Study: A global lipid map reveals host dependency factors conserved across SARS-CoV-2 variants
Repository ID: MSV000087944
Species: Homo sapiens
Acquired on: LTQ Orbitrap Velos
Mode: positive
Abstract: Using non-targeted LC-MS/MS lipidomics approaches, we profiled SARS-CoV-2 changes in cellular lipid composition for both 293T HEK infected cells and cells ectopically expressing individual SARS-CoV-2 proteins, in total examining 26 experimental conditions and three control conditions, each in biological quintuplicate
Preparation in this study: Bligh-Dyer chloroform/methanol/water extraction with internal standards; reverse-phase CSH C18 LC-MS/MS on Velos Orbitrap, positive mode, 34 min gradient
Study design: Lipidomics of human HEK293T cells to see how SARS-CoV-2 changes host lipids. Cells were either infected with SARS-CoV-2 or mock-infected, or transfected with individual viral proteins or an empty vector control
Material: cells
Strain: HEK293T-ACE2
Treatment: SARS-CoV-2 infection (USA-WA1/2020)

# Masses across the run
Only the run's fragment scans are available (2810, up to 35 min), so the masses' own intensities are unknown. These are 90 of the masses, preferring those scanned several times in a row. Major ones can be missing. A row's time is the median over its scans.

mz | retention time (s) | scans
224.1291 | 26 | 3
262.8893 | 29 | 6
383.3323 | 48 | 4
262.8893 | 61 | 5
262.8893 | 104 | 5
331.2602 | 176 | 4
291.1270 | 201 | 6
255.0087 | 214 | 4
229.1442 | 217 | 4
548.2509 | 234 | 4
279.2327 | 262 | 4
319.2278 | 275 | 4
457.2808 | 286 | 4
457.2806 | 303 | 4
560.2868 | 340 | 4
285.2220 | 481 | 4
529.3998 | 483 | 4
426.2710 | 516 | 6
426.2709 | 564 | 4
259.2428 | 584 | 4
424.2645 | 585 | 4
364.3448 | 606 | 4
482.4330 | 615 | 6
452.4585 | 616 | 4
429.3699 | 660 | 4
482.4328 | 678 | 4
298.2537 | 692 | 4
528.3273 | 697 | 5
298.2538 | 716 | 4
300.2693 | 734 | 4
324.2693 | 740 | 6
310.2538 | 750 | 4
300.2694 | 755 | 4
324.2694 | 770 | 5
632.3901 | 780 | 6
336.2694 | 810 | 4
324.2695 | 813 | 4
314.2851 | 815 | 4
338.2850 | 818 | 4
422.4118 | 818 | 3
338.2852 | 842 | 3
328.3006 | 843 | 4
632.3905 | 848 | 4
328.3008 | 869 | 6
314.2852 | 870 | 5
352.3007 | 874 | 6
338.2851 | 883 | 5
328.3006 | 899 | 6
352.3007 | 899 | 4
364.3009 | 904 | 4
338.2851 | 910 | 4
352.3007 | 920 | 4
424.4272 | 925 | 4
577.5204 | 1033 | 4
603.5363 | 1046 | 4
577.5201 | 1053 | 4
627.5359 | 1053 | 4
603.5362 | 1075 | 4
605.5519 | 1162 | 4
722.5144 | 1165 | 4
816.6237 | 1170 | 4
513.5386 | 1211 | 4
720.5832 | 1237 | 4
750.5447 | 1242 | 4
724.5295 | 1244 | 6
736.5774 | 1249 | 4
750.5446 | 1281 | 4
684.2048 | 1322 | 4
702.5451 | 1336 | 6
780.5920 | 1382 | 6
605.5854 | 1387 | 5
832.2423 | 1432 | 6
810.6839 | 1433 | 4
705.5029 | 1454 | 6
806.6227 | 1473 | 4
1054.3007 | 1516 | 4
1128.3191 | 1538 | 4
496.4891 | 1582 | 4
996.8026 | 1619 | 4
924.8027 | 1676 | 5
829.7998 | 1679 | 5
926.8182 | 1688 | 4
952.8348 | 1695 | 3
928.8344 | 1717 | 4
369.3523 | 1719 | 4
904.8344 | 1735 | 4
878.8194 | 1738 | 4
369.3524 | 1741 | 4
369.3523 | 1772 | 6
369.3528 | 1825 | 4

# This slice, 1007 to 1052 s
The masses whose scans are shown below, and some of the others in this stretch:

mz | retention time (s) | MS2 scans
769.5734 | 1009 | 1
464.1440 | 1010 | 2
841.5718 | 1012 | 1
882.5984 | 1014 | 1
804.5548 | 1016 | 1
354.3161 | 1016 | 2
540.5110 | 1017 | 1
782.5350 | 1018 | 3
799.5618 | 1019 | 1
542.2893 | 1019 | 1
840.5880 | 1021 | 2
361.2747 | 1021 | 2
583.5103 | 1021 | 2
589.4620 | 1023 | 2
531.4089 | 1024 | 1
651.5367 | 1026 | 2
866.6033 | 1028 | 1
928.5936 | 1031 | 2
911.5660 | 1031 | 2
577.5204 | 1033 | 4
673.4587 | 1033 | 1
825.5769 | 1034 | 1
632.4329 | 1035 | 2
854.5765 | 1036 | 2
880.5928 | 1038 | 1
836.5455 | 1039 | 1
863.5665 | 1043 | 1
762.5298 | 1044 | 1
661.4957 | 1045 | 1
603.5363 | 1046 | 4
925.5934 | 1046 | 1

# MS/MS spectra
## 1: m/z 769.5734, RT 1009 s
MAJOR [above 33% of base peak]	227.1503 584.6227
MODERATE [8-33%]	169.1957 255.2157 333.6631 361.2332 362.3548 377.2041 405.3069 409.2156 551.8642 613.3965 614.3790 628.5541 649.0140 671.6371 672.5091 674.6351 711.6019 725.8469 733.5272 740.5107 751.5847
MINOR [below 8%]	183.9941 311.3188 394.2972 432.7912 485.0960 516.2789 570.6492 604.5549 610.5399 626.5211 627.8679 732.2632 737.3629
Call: Losses from the precursor: C2H8NO4P to 628.5541. Low-mass fragments fit 169.1957 C12H25+.

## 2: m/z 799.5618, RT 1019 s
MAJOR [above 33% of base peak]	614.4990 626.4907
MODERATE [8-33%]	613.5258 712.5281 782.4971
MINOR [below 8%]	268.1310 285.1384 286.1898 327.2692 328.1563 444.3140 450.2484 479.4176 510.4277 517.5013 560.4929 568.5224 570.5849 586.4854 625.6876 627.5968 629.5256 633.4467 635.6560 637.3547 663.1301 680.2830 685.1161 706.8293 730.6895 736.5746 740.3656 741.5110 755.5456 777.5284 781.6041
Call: Best ion formula, uncertain: C43H80N2O9P+. Another ion of the same compound would help confirm this.

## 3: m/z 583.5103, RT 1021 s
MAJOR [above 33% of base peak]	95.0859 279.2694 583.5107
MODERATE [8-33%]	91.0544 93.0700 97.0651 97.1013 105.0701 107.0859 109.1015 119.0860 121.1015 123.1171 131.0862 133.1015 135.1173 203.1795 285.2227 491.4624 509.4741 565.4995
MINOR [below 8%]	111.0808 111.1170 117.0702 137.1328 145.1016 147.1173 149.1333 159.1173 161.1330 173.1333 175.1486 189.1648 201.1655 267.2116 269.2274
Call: Peaks explained: 279.2694 C19H35O+, 95.0859 C7H11+. Best ion formula, uncertain: C39H67O3+.

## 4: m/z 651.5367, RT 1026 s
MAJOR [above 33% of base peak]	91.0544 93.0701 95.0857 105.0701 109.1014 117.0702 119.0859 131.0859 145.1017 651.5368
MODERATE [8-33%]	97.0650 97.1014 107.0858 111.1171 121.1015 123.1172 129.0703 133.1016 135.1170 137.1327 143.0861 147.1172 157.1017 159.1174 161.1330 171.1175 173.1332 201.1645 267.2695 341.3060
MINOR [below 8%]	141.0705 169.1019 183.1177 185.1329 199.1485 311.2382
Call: Likely formula C43H72O5 ([M+H-H2O]+, ion C43H71O4+).

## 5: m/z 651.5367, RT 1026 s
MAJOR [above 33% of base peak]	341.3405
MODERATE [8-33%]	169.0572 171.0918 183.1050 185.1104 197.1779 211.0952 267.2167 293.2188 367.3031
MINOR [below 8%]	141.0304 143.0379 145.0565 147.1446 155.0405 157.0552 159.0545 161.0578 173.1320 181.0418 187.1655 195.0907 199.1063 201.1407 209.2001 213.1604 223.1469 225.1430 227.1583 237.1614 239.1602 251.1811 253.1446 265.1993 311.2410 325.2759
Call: Ion formula C43H71O4+; adduct and structure open. A better scan would help confirm this.

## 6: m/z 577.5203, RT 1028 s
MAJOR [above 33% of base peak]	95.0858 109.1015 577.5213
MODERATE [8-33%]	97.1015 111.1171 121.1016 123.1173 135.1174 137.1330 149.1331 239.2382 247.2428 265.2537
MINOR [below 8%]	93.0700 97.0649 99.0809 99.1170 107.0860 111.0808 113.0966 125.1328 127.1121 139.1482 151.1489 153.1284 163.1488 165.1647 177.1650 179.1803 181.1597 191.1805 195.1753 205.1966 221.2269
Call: Fragments: 265.2537 C18H33O+, 109.1015 C8H13+, 97.1015 C7H13+, 95.0858 C7H11+. Ion formula C37H69O4+; adduct and structure open.

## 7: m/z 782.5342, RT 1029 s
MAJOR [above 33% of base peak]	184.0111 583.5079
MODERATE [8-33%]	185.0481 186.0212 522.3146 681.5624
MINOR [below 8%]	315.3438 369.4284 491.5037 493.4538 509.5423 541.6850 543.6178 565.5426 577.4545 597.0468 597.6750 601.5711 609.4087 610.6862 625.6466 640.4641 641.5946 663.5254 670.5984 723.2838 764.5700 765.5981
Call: Best ion formula, uncertain: C43H77NO9P+. A better scan would help confirm this. Much of the strong signal is not assigned to this ion.

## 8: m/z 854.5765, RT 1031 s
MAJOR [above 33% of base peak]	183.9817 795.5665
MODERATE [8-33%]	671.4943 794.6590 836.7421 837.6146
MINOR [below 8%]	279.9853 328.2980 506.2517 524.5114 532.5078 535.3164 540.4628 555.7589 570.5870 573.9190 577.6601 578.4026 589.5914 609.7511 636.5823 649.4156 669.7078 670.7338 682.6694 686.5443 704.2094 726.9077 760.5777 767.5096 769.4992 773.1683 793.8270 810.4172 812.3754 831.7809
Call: Best ion formula, uncertain: C43H85NO13P+. A better scan would help confirm this. Much of the strong signal is not assigned to this ion.

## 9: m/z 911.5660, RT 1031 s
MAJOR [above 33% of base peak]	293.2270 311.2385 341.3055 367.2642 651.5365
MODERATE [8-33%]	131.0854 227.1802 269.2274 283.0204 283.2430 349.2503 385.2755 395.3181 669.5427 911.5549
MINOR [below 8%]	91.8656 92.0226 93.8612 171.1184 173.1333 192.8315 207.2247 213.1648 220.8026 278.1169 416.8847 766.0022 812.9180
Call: Peaks explained: 367.2642 C25H35O2+, 341.3055 C21H41O3+. Likely formula C49H83O13P ([M+H]+, ion C49H84O13P+).

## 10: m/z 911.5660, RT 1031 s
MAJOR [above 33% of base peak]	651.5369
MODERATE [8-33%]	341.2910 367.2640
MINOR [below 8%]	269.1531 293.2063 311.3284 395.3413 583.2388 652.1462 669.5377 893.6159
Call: Fragment formulas: 651.5369 C43H71O4+, 367.2640 C25H35O2+. Likely formula C49H83O13P ([M+H]+, ion C49H84O13P+).

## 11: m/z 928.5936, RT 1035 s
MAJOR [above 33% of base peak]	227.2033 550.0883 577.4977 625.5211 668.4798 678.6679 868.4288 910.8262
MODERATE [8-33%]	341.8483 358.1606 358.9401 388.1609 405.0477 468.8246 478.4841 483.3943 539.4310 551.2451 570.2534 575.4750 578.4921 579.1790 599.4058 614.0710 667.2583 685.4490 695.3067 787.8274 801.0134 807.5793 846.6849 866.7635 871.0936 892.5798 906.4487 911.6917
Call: Best ion formula, uncertain: C49H87NO13P+. A better scan would help confirm this.

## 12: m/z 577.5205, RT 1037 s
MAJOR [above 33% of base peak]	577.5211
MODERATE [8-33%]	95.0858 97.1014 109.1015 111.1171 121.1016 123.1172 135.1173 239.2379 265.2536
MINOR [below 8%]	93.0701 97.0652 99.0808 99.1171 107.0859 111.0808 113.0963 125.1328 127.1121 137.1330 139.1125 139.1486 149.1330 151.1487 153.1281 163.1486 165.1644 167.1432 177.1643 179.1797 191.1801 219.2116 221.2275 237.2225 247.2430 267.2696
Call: Fragment formulas: 109.1015 C8H13+, 95.0858 C7H11+. Ion formula C37H69O4+; adduct and structure open. Class: Glycerolipids.

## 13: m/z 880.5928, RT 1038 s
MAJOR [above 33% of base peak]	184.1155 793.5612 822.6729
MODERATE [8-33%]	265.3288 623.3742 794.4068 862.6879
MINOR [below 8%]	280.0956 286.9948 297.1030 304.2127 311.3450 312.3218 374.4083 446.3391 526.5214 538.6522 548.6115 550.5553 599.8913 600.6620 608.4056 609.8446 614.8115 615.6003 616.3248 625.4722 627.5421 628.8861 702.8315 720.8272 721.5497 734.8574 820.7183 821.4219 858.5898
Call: Best ion formula, uncertain: C45H87NO13P+. A better scan would help confirm this. Much of the strong signal is not assigned to this ion.

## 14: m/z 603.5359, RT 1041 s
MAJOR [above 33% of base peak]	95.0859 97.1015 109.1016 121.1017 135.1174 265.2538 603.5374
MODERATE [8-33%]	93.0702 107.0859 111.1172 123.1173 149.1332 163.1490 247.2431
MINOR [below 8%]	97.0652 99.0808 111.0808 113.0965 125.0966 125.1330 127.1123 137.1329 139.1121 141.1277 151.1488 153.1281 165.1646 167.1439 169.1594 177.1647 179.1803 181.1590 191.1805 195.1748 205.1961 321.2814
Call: Fragment formulas: 265.2538 C18H33O+, 109.1016 C8H13+, 97.1015 C7H13+, 95.0859 C7H11+. Likely formula C39H72O5 ([M+H-H2O]+, ion C39H71O4+).

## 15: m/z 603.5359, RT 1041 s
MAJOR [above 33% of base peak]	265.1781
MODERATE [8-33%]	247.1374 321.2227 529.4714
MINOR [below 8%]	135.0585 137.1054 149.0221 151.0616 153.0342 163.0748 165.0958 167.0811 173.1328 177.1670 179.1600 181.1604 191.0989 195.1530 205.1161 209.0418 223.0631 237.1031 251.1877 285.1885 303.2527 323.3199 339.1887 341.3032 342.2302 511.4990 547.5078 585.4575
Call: Best ion formula, uncertain: C39H71O4+. A better scan would help confirm this.

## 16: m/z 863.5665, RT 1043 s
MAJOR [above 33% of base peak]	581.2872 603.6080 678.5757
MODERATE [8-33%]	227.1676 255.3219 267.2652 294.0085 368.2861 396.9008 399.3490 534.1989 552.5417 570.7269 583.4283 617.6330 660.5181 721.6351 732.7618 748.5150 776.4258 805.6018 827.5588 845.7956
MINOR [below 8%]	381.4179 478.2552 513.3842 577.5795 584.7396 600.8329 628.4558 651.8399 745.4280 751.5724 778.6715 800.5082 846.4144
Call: Best ion formula, uncertain: C45H84O13P+. Another ion of the same compound would help confirm this.

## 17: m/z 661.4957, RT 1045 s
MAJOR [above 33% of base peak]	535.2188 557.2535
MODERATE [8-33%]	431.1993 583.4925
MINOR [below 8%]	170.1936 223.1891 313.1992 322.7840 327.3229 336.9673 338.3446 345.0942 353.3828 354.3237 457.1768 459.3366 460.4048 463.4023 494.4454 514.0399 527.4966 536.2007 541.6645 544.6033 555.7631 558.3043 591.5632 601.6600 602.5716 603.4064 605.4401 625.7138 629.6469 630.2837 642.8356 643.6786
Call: Best ion formula, uncertain: C42H65N2O4+. Another ion of the same compound would help confirm this. Much of the strong signal is not assigned to this ion.

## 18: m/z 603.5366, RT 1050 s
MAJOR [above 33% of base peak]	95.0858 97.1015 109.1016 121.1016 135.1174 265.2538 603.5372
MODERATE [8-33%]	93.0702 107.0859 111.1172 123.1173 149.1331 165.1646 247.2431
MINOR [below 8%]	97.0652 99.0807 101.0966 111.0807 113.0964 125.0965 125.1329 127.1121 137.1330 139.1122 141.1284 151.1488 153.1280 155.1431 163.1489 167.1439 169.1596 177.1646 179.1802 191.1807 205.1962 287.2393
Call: Peaks explained: 265.2538 C18H33O+, 135.1174 C10H15+, 121.1016 C9H13+, 95.0858 C7H11+. Likely formula C39H72O5 ([M+H-H2O]+, ion C39H71O4+).

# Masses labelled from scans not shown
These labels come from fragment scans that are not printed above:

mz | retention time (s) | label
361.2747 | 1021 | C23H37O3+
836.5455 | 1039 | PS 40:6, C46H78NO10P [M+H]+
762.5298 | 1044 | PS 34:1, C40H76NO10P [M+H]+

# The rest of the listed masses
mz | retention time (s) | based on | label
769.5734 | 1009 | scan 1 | unknown
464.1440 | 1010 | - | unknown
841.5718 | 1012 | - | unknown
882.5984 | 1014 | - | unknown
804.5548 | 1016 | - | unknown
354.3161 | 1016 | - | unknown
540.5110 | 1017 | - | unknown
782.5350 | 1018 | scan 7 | tentatively C43H77NO9P+ (the spectrum may be mixed)
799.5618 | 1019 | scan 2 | tentatively C43H80N2O9P+
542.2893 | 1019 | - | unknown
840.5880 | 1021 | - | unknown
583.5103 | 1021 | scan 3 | tentatively C39H67O3+
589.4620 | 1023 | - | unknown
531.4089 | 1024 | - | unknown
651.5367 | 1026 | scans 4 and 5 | probably C43H72O5 [M+H-H2O]+
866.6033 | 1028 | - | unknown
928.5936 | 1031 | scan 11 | tentatively C49H87NO13P+
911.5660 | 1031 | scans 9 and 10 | probably C49H83O13P [M+H]+
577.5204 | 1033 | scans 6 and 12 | C37H69O4+
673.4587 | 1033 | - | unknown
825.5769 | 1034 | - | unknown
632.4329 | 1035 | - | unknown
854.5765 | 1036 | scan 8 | tentatively C43H85NO13P+ (the spectrum may be mixed)
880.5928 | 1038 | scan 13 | tentatively C45H87NO13P+ (the spectrum may be mixed)
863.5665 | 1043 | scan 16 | tentatively C45H84O13P+
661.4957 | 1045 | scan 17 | tentatively C42H65N2O4+ (the spectrum may be mixed)
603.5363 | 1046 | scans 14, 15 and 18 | probably C39H72O5 [M+H-H2O]+
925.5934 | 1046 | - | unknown